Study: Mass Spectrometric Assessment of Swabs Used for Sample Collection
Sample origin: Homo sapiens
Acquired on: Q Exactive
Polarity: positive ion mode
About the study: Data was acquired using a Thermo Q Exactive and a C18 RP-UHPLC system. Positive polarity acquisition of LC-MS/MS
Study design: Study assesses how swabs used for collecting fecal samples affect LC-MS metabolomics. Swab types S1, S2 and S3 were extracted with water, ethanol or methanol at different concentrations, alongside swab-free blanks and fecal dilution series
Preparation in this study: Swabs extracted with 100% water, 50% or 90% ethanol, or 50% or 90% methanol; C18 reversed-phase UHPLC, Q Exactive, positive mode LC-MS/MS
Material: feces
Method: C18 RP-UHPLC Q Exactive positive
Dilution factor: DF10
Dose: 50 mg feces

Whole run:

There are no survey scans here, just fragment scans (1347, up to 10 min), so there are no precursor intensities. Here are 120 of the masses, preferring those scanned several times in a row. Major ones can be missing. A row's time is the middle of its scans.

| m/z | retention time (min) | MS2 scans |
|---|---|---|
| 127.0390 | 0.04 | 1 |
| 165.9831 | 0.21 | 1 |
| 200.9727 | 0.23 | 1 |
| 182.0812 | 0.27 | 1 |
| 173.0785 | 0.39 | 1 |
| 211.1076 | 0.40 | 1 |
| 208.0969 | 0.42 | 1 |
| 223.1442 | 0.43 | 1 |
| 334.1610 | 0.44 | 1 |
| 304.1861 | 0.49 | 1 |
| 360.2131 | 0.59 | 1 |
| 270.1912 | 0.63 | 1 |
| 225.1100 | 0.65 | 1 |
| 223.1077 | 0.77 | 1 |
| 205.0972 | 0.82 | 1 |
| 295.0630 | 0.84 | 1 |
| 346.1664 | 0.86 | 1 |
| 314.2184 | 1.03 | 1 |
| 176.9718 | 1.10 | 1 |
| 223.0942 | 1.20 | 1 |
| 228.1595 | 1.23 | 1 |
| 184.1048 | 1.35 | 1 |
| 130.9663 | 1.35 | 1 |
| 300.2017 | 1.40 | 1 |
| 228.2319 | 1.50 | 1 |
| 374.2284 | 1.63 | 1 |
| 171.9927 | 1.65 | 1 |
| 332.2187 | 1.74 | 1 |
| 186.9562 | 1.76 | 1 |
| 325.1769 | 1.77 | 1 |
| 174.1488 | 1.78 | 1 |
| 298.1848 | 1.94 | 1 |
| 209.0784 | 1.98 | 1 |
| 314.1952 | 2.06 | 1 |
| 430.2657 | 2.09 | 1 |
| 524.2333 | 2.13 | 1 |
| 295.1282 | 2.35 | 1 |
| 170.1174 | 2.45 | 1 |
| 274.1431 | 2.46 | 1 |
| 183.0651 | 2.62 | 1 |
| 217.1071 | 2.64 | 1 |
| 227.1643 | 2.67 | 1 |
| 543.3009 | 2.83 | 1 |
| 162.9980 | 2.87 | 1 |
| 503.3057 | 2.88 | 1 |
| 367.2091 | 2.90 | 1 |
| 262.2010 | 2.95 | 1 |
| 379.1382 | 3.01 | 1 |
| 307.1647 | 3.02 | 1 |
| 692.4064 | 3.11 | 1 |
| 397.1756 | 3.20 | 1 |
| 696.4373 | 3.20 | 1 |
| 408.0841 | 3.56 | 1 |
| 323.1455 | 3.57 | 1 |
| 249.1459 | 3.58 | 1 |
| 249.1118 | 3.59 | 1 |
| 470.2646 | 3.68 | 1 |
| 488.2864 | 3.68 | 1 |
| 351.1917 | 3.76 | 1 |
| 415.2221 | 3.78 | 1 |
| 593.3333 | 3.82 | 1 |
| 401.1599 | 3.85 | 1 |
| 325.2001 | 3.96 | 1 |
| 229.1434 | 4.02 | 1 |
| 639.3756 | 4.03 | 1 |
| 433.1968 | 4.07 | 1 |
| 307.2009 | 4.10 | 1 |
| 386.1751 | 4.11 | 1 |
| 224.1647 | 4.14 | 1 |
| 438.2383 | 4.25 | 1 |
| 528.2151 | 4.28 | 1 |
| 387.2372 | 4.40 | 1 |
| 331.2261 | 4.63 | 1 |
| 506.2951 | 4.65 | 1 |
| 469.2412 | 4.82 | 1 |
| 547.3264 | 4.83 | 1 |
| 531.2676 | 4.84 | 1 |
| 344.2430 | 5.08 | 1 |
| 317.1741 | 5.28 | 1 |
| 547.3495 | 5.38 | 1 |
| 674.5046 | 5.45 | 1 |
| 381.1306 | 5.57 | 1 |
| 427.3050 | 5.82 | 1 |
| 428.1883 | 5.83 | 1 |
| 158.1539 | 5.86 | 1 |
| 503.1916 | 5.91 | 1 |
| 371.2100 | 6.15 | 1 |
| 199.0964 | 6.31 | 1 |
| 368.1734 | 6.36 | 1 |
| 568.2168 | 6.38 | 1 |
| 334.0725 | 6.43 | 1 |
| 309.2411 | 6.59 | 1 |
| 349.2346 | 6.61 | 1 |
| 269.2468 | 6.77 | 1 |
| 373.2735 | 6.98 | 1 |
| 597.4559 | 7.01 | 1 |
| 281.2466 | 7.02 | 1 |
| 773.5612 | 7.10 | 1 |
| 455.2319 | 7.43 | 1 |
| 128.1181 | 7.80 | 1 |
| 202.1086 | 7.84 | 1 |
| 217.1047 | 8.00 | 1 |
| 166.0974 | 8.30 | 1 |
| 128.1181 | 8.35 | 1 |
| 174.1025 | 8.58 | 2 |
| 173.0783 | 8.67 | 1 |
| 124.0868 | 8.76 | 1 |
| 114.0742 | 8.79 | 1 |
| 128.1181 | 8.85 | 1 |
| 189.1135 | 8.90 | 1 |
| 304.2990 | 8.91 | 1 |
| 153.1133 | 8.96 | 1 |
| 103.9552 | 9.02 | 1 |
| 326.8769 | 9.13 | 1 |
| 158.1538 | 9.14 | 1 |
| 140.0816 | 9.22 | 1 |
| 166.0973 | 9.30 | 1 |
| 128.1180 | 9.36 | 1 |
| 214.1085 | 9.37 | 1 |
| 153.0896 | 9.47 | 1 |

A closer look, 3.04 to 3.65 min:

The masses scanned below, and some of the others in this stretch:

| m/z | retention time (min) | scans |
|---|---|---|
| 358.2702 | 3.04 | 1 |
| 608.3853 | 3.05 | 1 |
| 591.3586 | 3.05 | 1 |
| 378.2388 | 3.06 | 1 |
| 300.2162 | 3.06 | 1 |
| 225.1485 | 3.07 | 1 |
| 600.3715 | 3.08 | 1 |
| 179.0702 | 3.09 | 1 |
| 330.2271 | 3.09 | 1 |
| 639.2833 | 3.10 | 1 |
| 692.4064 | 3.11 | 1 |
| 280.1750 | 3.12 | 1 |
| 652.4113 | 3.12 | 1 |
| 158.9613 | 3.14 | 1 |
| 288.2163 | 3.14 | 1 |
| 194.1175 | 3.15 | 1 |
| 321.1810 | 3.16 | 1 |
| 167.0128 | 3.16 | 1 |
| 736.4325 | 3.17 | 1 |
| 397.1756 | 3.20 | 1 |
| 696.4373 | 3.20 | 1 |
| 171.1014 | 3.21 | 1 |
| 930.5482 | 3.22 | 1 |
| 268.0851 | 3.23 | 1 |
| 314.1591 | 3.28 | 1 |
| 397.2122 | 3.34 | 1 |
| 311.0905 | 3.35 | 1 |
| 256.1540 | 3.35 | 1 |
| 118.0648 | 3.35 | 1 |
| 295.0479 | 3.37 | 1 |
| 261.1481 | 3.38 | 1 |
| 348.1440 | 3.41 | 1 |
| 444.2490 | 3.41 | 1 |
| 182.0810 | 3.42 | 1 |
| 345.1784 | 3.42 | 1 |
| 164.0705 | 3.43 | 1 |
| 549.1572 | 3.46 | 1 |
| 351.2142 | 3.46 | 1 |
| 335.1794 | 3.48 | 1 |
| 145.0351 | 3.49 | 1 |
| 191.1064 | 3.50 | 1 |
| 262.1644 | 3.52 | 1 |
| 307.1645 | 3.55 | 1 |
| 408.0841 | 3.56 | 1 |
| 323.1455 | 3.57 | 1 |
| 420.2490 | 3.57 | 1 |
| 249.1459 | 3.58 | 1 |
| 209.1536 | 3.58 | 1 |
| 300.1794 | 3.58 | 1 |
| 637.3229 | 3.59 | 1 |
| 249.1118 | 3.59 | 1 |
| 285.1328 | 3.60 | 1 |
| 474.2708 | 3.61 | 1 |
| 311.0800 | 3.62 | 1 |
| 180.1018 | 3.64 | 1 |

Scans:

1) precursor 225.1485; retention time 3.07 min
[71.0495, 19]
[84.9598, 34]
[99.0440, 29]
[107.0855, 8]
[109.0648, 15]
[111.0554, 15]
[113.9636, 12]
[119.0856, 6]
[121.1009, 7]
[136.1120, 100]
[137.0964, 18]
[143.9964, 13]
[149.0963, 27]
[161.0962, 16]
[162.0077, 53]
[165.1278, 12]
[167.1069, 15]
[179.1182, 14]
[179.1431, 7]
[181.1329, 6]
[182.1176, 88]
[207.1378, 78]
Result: Best ion formula, uncertain: C13H21O3+. Some main peaks are unassigned, so the spectrum may be mixed.

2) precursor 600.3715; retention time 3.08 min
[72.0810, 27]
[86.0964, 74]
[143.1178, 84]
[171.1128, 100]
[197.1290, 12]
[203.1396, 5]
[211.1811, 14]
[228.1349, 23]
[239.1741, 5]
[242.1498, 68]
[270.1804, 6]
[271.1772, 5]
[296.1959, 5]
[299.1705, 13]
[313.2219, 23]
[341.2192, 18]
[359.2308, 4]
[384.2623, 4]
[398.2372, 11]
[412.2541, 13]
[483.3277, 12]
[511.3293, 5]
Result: Likely formula C27H49N7O8 ([M+H]+, ion C27H50N7O8+).
Assigned peaks:
m/z 483.3277 C23H43N6O5+
m/z 412.2541 C19H34N5O5+
m/z 341.2192 C16H29N4O4+
m/z 296.1959 C15H26N3O3+
m/z 271.1772 C12H23N4O3+
m/z 270.1804 C13H24N3O3+
m/z 242.1498 C11H20N3O3+
m/z 228.1349 C10H18N3O3+
m/z 211.1811 C12H23N2O+
m/z 203.1396 C9H19N2O3+
m/z 197.1290 C10H17N2O2+
m/z 171.1128 C8H15N2O2+
m/z 143.1178 C7H15N2O+
m/z 86.0964 C5H12N+
m/z 72.0810 C4H10N+

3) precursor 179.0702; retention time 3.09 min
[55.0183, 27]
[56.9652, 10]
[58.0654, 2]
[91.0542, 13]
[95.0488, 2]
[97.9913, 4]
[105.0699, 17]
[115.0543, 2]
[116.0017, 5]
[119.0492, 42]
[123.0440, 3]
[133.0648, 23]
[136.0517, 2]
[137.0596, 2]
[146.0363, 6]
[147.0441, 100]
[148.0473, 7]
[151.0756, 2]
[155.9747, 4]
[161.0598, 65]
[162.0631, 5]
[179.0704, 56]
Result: Neutral formula C10H10O3 ([M+H]+); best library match Coniferyl aldehyde, SMILES COc1cc(C=CC=O)ccc1O. Isomers are not excluded. Compound class: Benzenoids / Phenols.
Assigned peaks:
m/z 179.0704 C10H11O3+ precursor
m/z 161.0598 C10H9O2+ (loss of H2O)
m/z 151.0756 C9H11O2+ (loss of CO)
m/z 147.0441 C9H7O2+ coumaroyl acylium
m/z 137.0596 C8H9O2+ (loss of C2H2O)
m/z 133.0648 C9H9O+ (loss of CH2O2)
m/z 123.0440 C7H7O2+ (*c1ccc(O)c(OC)c1)
m/z 119.0492 C8H7O+ (loss of C2H4O2)
m/z 115.0543 C9H7+ (loss of CH2O2 + H2O)
m/z 105.0699 C8H9+ (loss of C2H2O3)
m/z 95.0488 C6H7O+ (loss of C4H4O2)
m/z 91.0542 C7H7+ benzyl/tropylium
m/z 55.0183 C3H3O+

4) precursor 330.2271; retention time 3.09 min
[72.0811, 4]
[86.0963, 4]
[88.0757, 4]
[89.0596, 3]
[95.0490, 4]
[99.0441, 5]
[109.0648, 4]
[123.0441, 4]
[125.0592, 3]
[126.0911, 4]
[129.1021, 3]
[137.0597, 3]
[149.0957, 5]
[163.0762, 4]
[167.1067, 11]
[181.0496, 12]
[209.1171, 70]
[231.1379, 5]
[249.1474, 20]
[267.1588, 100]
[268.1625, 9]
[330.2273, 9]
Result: Likely formula C17H28O5 ([M+NH4]+, ion C17H32NO5+).
Candidates for C17H28O5 [M+NH4]+, with the chance of each:
Arteether, CCOC1OC2OC3(C)CCC4C(C)CCC(C1C)C24OO3 (0.21)
something else (0.79)
Assigned peaks:
m/z 330.2273 C17H32NO5+ precursor
m/z 267.1588 C15H23O4+
m/z 249.1474 C15H21O3+
m/z 231.1379 C15H19O2+
m/z 181.0496 C9H9O4+
m/z 167.1067 C10H15O2+
m/z 149.0957 C10H13O+
m/z 123.0441 C7H7O2+
m/z 109.0648 C7H9O+
m/z 99.0441 C5H7O2+
m/z 95.0490 C6H7O+

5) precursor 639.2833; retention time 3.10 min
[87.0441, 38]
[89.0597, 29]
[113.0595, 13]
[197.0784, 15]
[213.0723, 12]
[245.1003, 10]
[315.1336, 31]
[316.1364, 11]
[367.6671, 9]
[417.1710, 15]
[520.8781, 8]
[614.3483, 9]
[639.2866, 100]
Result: Low-mass fragments fit 89.0597 C4H9O2+, 87.0441 C4H7O2+. Commonly read as 89.0597 (polyethylene glycol unit), though other structures fit. Formula: undetermined. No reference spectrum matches.

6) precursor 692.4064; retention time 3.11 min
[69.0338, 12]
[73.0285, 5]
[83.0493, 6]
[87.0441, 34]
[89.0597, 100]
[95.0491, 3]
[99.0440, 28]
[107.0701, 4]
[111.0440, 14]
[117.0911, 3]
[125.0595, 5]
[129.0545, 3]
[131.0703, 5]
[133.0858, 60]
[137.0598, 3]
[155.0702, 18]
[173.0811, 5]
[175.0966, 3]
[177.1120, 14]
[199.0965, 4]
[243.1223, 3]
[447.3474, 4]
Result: Likely formula C30H58O16 ([M+NH4]+, ion C30H62NO16+).
Assigned peaks:
m/z 199.0965 C10H15O4+
m/z 177.1120 C8H17O4+
m/z 173.0811 C8H13O4+
m/z 155.0702 C8H11O3+
m/z 133.0858 C6H13O3+
m/z 131.0703 C6H11O3+
m/z 125.0595 C7H9O2+
m/z 111.0440 C6H7O2+
m/z 107.0701 C4H11O3+
m/z 99.0440 C5H7O2+
m/z 89.0597 C4H9O2+
m/z 87.0441 C4H7O2+
m/z 83.0493 C5H7O+
m/z 73.0285 C3H5O2+
m/z 69.0338 C4H5O+

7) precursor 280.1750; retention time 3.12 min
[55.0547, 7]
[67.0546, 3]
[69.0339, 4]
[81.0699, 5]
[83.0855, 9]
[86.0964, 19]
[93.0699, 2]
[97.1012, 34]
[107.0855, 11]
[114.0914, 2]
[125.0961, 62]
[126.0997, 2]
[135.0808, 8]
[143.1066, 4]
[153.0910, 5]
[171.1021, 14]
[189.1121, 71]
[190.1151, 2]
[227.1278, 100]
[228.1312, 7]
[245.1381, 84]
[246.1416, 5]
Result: Likely formula C12H22O6 ([M+NH4]+, ion C12H26NO6+).
Assigned peaks:
m/z 245.1381 C12H21O5+ (loss of H2O + NH3)
m/z 227.1278 C12H19O4+ (loss of 2 H2O + NH3)
m/z 189.1121 C9H17O4+ (loss of C3H9NO2)
m/z 171.1021 C9H15O3+
m/z 153.0910 C9H13O2+
m/z 143.1066 C8H15O2+
m/z 135.0808 C9H11O+
m/z 125.0961 C8H13O+
m/z 107.0855 C8H11+
m/z 97.1012 C7H13+
m/z 83.0855 C6H11+
m/z 81.0699 C6H9+
m/z 69.0339 C4H5O+
m/z 55.0547 C4H7+

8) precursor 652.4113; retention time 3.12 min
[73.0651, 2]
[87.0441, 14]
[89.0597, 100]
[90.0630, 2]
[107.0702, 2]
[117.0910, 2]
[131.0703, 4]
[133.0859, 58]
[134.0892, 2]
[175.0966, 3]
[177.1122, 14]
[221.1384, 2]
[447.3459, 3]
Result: Tentative: HO-PEG14-OH (C28H58O15, [M+NH4]+), OCCOCCOCCOCCOCCOCCOCCOCCOCCOCCOCCOCCOCCOCCO, or a close isomer.
Assigned peaks:
m/z 221.1384 C10H21O5+
m/z 177.1122 C8H17O4+
m/z 175.0966 C8H15O4+
m/z 133.0859 C6H13O3+
m/z 131.0703 C6H11O3+
m/z 117.0910 C6H13O2+
m/z 89.0597 C4H9O2+
m/z 87.0441 C4H7O2+
m/z 73.0651 C4H9O+

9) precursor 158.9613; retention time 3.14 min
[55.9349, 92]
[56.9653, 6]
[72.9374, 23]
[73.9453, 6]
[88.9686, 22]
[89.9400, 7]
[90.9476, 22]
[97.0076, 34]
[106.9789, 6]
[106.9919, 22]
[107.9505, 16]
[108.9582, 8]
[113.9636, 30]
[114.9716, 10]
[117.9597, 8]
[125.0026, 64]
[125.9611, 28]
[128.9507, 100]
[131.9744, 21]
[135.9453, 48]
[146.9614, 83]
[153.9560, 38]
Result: Likely salt cluster ion.

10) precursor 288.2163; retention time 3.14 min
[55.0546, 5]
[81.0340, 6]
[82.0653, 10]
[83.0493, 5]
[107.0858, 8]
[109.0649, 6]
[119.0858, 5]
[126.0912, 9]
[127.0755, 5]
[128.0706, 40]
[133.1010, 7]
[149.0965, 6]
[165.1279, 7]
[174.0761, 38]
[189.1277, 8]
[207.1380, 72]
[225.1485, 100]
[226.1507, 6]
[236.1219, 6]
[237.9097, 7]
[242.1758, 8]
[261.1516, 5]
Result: Composition C15H30NO4+; not identified further.
Assigned peaks:
m/z 242.1758 C13H24NO3+ (loss of C2H6O)
m/z 225.1485 C13H21O3+
m/z 207.1380 C13H19O2+
m/z 189.1277 C13H17O+
m/z 174.0761 C7H12NO4+
m/z 149.0965 C10H13O+
m/z 133.1010 C10H13+
m/z 127.0755 C7H11O2+
m/z 119.0858 C9H11+
m/z 109.0649 C7H9O+
m/z 107.0858 C8H11+
m/z 83.0493 C5H7O+
m/z 81.0340 C5H5O+
m/z 55.0546 C4H7+

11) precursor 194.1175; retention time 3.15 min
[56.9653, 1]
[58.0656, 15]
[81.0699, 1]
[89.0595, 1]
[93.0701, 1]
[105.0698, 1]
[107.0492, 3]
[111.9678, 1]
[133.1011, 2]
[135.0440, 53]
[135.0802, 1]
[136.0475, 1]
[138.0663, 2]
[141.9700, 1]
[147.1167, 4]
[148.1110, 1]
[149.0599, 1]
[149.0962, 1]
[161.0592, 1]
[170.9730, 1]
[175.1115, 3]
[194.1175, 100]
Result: [M]+ of C11H16NO2; a weak lead is (4-carboxyphenyl)methyl-trimethylazanium, C[N+](C)(C)Cc1ccc(C(=O)O)cc1 or something close to it.
Candidates for C11H16NO2 [M]+, with the chance of each:
(4-carboxyphenyl)methyl-trimethylazanium, C[N+](C)(C)Cc1ccc(C(=O)O)cc1 (0.47)
(3-carboxyphenyl)methyl-trimethylazanium, C[N+](C)(C)Cc1cccc(C(=O)O)c1 (0.06)
something else (0.47)
Assigned peaks:
m/z 194.1175 C11H16NO2+ precursor
m/z 135.0440 C8H7O2+ (loss of C3H9N)
m/z 107.0492 C7H7O+ (loss of C4H9NO)
m/z 58.0656 C3H8N+

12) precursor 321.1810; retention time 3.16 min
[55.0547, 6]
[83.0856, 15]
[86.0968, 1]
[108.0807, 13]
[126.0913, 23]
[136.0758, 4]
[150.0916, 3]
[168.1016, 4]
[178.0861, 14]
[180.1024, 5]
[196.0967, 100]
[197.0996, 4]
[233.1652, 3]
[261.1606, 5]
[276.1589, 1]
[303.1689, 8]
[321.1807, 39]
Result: Best ion formula, uncertain: C17H25N2O4+.
Assigned peaks:
m/z 321.1807 C17H25N2O4+ precursor
m/z 303.1689 C17H23N2O3+ (loss of H2O)
m/z 261.1606 C15H21N2O2+ (loss of C2H4O2)
m/z 196.0967 C10H14NO3+
m/z 180.1024 C10H14NO2+
m/z 178.0861 C10H12NO2+
m/z 168.1016 C9H14NO2+
m/z 136.0758 C8H10NO+
m/z 126.0913 C7H12NO+
m/z 108.0807 C7H10N+
m/z 83.0856 C6H11+
m/z 55.0547 C4H7+

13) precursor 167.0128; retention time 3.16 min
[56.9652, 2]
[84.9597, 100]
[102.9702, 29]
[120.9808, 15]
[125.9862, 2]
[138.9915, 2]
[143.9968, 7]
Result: Likely inorganic or metal-containing ion.

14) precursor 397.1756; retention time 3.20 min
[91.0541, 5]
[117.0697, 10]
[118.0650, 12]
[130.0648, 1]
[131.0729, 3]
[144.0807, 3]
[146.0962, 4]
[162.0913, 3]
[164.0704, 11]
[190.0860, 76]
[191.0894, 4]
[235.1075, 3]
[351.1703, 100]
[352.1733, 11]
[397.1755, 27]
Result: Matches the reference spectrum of Benazeprilat. Formula C22H24N2O5, ion [M+H]+, structure O=C(O)CN1C(=O)C(NC(CCc2ccccc2)C(=O)O)CCc2ccccc21. Compound class: Organic acids and derivatives > Carboxylic acids and derivatives.
Assigned peaks:
m/z 397.1755 C22H25N2O5+ precursor
m/z 351.1703 C21H23N2O3+ (loss of CH2O2)
m/z 235.1075 C12H15N2O3+ (*NC1CCc2ccccc2N(CC(=O)O)C1=O)
m/z 190.0860 C11H12NO2+
m/z 164.0704 C9H10NO2+
m/z 162.0913 C10H12NO+
m/z 146.0962 C10H12N+
m/z 144.0807 C10H10N+
m/z 130.0648 C9H8N+
m/z 118.0650 C8H8N+
m/z 117.0697 C9H9+
m/z 91.0541 C7H7+ benzyl/tropylium

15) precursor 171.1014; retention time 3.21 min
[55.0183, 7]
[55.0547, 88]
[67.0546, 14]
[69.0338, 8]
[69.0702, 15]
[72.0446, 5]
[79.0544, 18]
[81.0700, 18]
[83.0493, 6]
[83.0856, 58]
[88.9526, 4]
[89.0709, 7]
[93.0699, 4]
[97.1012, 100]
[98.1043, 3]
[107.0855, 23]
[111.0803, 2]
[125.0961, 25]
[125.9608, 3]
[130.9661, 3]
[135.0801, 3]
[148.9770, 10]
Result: Composition C9H15O3+; not identified further. Class: Lactones.
Assigned peaks:
m/z 125.0961 C8H13O+ (loss of CH2O2)
m/z 107.0855 C8H11+ (loss of CH2O2 + H2O)
m/z 97.1012 C7H13+ (loss of C2H2O3)
m/z 83.0856 C6H11+ (loss of C3H4O3)
m/z 83.0493 C5H7O+ (loss of C4H8O2)
m/z 81.0700 C6H9+ (loss of C3H6O3)
m/z 79.0544 C6H7+ (loss of C3H8O3)
m/z 69.0702 C5H9+
m/z 69.0338 C4H5O+
m/z 67.0546 C5H7+
m/z 55.0547 C4H7+
m/z 55.0183 C3H3O+

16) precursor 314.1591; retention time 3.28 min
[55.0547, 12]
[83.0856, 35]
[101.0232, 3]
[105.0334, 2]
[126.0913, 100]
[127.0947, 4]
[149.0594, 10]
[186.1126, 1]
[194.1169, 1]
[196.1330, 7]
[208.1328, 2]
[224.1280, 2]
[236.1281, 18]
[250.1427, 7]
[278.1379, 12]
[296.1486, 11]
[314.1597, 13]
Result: Composition C15H24NO6+; not identified further. Class: Carboxylic acids and derivatives.
Assigned peaks:
m/z 314.1597 C15H24NO6+ precursor
m/z 296.1486 C15H22NO5+ (loss of H2O)
m/z 278.1379 C15H20NO4+ (loss of 2 H2O)
m/z 250.1427 C14H20NO3+ (loss of CH2O2 + H2O)
m/z 236.1281 C13H18NO3+ (loss of C2H6O3)
m/z 196.1330 C11H18NO2+
m/z 149.0594 C9H9O2+
m/z 126.0913 C7H12NO+
m/z 83.0856 C6H11+
m/z 55.0547 C4H7+

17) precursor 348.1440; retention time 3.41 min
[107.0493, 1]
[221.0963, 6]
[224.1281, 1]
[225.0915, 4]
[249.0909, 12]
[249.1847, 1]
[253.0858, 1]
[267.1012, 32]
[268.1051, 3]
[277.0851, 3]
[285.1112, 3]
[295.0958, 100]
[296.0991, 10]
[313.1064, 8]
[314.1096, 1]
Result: Composition C18H22NO6+; not identified further.
Assigned peaks:
m/z 313.1064 C18H17O5+ (loss of H2O + NH3)
m/z 295.0958 C18H15O4+ (loss of 2 H2O + NH3)
m/z 267.1012 C17H15O3+
m/z 249.0909 C17H13O2+
m/z 221.0963 C16H13O+

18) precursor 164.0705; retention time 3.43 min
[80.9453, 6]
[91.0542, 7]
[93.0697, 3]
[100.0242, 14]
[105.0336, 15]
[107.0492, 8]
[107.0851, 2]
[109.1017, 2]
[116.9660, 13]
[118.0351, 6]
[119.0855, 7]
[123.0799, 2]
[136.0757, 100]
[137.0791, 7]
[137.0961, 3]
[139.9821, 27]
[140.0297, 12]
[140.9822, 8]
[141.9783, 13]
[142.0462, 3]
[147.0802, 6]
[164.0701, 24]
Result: Composition C9H10NO2+; not identified further. This ion alone may not settle the call.
Assigned peaks:
m/z 164.0701 C9H10NO2+ precursor
m/z 136.0757 C8H10NO+ (loss of CO)
m/z 107.0492 C7H7O+ (loss of C2H3NO)
m/z 105.0336 C7H5O+ (loss of C2H5NO)
m/z 91.0542 C7H7+ (loss of C2H3NO2)

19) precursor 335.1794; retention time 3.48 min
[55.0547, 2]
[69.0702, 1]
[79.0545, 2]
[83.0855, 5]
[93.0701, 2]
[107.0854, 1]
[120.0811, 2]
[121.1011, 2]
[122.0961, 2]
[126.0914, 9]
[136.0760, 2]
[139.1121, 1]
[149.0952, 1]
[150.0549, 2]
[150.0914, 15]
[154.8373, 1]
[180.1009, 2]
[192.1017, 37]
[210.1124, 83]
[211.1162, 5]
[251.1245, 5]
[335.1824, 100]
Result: Low-mass fragments fit 126.0914 C7H12NO+, 83.0855 C6H11+. Formula: undetermined. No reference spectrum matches.

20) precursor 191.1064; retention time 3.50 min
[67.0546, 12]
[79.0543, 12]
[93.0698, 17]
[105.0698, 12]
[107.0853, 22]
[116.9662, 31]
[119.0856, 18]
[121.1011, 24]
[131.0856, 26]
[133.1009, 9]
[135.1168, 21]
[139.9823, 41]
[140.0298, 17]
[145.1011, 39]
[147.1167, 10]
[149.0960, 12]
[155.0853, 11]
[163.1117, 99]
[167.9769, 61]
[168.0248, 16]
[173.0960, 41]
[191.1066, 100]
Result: Composition C12H15O2+; not identified further. May be an in-source fragment.
Assigned peaks:
m/z 191.1066 C12H15O2+ precursor
m/z 173.0960 C12H13O+ (loss of H2O)
m/z 163.1117 C11H15O+ (loss of CO)
m/z 155.0853 C12H11+ (loss of 2 H2O)
m/z 149.0960 C10H13O+ (loss of C2H2O)
m/z 147.1167 C11H15+ (loss of CO2)
m/z 145.1011 C11H13+ (loss of CH2O2)
m/z 135.1168 C10H15+ (loss of C2O2)
m/z 133.1009 C10H13+ (loss of C2H2O2)
m/z 131.0856 C10H11+ (loss of C2H4O2)
m/z 121.1011 C9H13+ (loss of C3H2O2)
m/z 119.0856 C9H11+ (loss of C3H4O2)
m/z 107.0853 C8H11+ (loss of C4H4O2)
m/z 105.0698 C8H9+ (loss of C4H6O2)
m/z 93.0698 C7H9+ (loss of C5H6O2)
m/z 79.0543 C6H7+
m/z 67.0546 C5H7+

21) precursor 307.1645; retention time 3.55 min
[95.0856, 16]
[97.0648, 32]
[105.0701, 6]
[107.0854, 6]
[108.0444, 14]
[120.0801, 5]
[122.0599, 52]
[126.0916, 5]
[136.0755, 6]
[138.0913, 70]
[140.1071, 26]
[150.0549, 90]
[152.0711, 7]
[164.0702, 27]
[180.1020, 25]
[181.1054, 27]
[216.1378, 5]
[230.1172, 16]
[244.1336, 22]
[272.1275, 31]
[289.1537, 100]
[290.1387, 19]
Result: Composition C16H23N2O4+; not identified further.
Assigned peaks:
m/z 290.1387 C16H20NO4+ (loss of NH3)
m/z 289.1537 C16H21N2O3+ (loss of H2O)
m/z 272.1275 C16H18NO3+ (loss of H2O + NH3)
m/z 244.1336 C15H18NO2+ (loss of CH5NO2)
m/z 230.1172 C14H16NO2+ (loss of C2H7NO2)
m/z 216.1378 C14H18NO+ (loss of C2H5NO3)
m/z 180.1020 C10H14NO2+
m/z 164.0702 C9H10NO2+
m/z 152.0711 C8H10NO2+
m/z 150.0549 C8H8NO2+
m/z 140.1071 C8H14NO+
m/z 138.0913 C8H12NO+
m/z 136.0755 C8H10NO+
m/z 126.0916 C7H12NO+
m/z 122.0599 C7H8NO+
m/z 120.0801 C8H10N+
m/z 108.0444 C6H6NO+
m/z 107.0854 C8H11+
m/z 105.0701 C8H9+
m/z 97.0648 C6H9O+
m/z 95.0856 C7H11+

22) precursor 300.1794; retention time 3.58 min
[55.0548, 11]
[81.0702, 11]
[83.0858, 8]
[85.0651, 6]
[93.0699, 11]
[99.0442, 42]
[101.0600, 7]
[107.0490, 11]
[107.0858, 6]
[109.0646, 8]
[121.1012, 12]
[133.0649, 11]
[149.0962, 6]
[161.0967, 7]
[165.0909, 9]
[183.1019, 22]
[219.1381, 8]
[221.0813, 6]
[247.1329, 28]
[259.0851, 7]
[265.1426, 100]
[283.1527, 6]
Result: Likely formula C15H22O5 ([M+NH4]+, ion C15H26NO5+).
Assigned peaks:
m/z 283.1527 C15H23O5+ (loss of NH3)
m/z 265.1426 C15H21O4+ (loss of H2O + NH3)
m/z 247.1329 C15H19O3+ (loss of 2 H2O + NH3)
m/z 219.1381 C14H19O2+
m/z 183.1019 C10H15O3+
m/z 165.0909 C10H13O2+
m/z 161.0967 C11H13O+
m/z 149.0962 C10H13O+
m/z 133.0649 C9H9O+
m/z 121.1012 C9H13+
m/z 109.0646 C7H9O+
m/z 107.0858 C8H11+
m/z 107.0490 C7H7O+
m/z 101.0600 C5H9O2+
m/z 99.0442 C5H7O2+
m/z 93.0699 C7H9+
m/z 85.0651 C5H9O+
m/z 83.0858 C6H11+
m/z 81.0702 C6H9+
m/z 55.0548 C4H7+

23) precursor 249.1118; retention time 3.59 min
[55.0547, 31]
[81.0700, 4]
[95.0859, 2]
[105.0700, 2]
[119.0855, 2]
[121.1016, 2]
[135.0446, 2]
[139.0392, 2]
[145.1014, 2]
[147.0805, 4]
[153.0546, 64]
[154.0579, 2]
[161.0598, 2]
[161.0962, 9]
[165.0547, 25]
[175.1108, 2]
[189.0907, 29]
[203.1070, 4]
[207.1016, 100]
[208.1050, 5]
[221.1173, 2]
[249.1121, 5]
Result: Composition C14H17O4+; not identified further.
Assigned peaks:
m/z 249.1121 C14H17O4+ precursor
m/z 207.1016 C12H15O3+ (loss of C2H2O)
m/z 203.1070 C13H15O2+ (loss of CH2O2)
m/z 189.0907 C12H13O2+ (loss of C2H4O2)
m/z 165.0547 C9H9O3+ (loss of C5H8O)
m/z 161.0962 C11H13O+ (loss of C3H4O3)
m/z 153.0546 C8H9O3+ (loss of C6H8O)
m/z 55.0547 C4H7+

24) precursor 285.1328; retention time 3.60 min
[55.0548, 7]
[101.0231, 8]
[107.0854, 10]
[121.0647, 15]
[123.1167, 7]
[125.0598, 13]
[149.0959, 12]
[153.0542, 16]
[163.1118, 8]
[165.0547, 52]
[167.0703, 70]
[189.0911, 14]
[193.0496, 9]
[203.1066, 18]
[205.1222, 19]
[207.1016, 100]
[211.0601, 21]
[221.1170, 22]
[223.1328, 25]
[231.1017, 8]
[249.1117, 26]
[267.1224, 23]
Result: Likely formula C14H20O6 ([M+H]+, ion C14H21O6+).
Candidates for C14H20O6 [M+H]+, with the chance of each:
Cc1c(CCCC(C)O)oc(CCC(=O)O)c1C(=O)O (0.21)
something else (0.79)
Assigned peaks:
m/z 267.1224 C14H19O5+ (loss of H2O)
m/z 249.1117 C14H17O4+ (loss of 2 H2O)
m/z 231.1017 C14H15O3+ (loss of 3 H2O)
m/z 223.1328 C13H19O3+ (loss of CH2O3)
m/z 221.1170 C13H17O3+ (loss of CH2O2 + H2O)
m/z 211.0601 C10H11O5+ (loss of C4H10O)
m/z 207.1016 C12H15O3+ (loss of C2H6O3)
m/z 205.1222 C13H17O2+ (loss of CH4O4)
m/z 203.1066 C13H15O2+
m/z 189.0911 C12H13O2+
m/z 167.0703 C9H11O3+
m/z 165.0547 C9H9O3+
m/z 163.1118 C11H15O+
m/z 153.0542 C8H9O3+
m/z 149.0959 C10H13O+
m/z 125.0598 C7H9O2+
m/z 123.1167 C9H15+
m/z 121.0647 C8H9O+
m/z 107.0854 C8H11+
m/z 101.0231 C4H5O3+
m/z 55.0548 C4H7+

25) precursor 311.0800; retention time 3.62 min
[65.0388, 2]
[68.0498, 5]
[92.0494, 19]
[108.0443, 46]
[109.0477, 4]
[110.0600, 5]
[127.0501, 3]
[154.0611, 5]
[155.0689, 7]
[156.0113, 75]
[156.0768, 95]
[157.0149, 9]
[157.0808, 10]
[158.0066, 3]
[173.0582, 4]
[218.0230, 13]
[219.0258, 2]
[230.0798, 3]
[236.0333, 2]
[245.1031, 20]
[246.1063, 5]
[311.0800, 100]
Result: Putatively Sulfadimethoxine (C12H14N4O4S, [M+H]+): COc1cc(NS(=O)(=O)c2ccc(N)cc2)nc(OC)n1 Alternative with the same formula: Sulfadoxine (COc1ncnc(NS(=O)(=O)c2ccc(N)cc2)c1OC). Belongs to Benzene and substituted derivatives.
Assigned peaks:
m/z 311.0800 C12H15N4O4S+ precursor
m/z 245.1031 C12H13N4O2+ (loss of H2O2S)
m/z 218.0230 C6H8N3O4S+ (loss of C6H7N)
m/z 156.0768 C6H10N3O2+
m/z 156.0113 C6H6NO2S+
m/z 154.0611 C6H8N3O2+
m/z 127.0501 C5H7N2O2+
m/z 110.0600 C6H8NO+
m/z 108.0443 C6H6NO+
m/z 92.0494 C6H6N+
m/z 68.0498 C4H6N+
m/z 65.0388 C5H5+

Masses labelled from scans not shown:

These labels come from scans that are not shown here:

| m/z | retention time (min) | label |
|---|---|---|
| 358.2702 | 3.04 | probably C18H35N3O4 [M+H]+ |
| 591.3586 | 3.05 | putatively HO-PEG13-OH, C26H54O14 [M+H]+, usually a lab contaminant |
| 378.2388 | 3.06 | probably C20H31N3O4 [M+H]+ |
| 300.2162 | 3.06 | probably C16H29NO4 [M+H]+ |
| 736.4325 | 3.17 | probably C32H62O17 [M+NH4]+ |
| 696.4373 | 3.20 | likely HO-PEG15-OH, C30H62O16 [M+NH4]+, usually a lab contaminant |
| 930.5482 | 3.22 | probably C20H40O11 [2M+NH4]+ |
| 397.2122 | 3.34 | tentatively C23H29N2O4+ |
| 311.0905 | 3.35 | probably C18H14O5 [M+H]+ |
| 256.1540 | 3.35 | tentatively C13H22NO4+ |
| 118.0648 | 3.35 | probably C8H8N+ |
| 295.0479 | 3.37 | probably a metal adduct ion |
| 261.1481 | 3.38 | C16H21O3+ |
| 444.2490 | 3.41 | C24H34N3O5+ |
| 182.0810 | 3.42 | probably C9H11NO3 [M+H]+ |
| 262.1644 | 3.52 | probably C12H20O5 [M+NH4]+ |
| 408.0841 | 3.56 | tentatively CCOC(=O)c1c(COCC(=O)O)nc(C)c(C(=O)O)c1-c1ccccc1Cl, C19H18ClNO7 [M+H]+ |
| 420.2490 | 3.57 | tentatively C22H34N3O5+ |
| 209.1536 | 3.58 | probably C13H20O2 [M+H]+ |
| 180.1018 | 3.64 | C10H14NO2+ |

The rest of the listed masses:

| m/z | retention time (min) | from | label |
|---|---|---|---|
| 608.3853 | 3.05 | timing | probably [M+NH4]+ of the molecule that gives 591.3586 (putatively HO-PEG13-OH), usually a lab contaminant |
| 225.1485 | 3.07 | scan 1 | tentatively C13H21O3+ (the spectrum may be mixed) |
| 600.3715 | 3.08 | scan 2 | probably C27H49N7O8 [M+H]+ |
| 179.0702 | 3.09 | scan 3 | putatively Coniferyl aldehyde, C10H10O3 [M+H]+ |
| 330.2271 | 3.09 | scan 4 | probably C17H28O5 [M+NH4]+ |
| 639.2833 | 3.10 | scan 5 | unassigned |
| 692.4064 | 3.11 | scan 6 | probably C30H58O16 [M+NH4]+ |
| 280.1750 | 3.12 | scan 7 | probably C12H22O6 [M+NH4]+ |
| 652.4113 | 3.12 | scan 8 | tentatively HO-PEG14-OH or an isomer, C28H58O15 [M+NH4]+, usually a lab contaminant |
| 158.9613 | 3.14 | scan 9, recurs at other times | probably a salt cluster ion (perhaps background, or a peak's tail) |
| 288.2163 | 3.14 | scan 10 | C15H30NO4+ |
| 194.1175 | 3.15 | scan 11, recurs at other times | tentatively (4-carboxyphenyl)methyl-trimethylazanium or an isomer, C11H16NO2 [M]+, usually a lab contaminant (perhaps background, or a peak's tail) |
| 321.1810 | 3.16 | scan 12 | tentatively C17H25N2O4+ |
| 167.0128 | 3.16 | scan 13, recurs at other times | probably an inorganic or metal-containing ion (perhaps background, or a peak's tail) |
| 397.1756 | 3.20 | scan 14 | putatively Benazeprilat, C22H24N2O5 [M+H]+ |
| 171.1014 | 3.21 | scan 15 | C9H15O3+ |
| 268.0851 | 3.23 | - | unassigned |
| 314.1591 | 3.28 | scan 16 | C15H24NO6+ |
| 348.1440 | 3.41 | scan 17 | C18H22NO6+ |
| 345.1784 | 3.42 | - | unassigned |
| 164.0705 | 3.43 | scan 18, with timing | probably [M+H-H2O]+ of the molecule that gives 182.0810 (C9H11NO3) |
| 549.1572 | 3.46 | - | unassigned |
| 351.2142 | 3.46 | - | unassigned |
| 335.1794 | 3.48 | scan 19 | unassigned |
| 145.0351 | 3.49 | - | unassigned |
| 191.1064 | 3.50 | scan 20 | C12H15O2+ |
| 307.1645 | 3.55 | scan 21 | C16H23N2O4+ |
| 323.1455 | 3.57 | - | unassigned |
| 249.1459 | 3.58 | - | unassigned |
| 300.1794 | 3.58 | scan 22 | probably C15H22O5 [M+NH4]+ |
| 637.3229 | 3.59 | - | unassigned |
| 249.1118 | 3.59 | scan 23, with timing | probably [M+H-2H2O]+ of the molecule that gives 285.1328 (C14H20O6) |
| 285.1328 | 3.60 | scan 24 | probably C14H20O6 [M+H]+ |
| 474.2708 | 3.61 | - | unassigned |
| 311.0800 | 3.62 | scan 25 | putatively Sulfadimethoxine or an isomer, C12H14N4O4S [M+H]+, often an added standard |

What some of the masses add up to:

- At 3.05 min, 2 masses probably come from one molecule, putatively HO-PEG13-OH (C26H54O14), usually a lab contaminant: 591.3586 [M+H]+ and 608.3853 [M+NH4]+.
- At 3.42 min, 2 masses probably come from one molecule, C9H11NO3: 182.0810 [M+H]+ and 164.0705 [M+H-H2O]+.
- At 3.60 min, 2 masses probably come from one molecule, C14H20O6: 285.1328 [M+H]+ and 249.1118 [M+H-2H2O]+.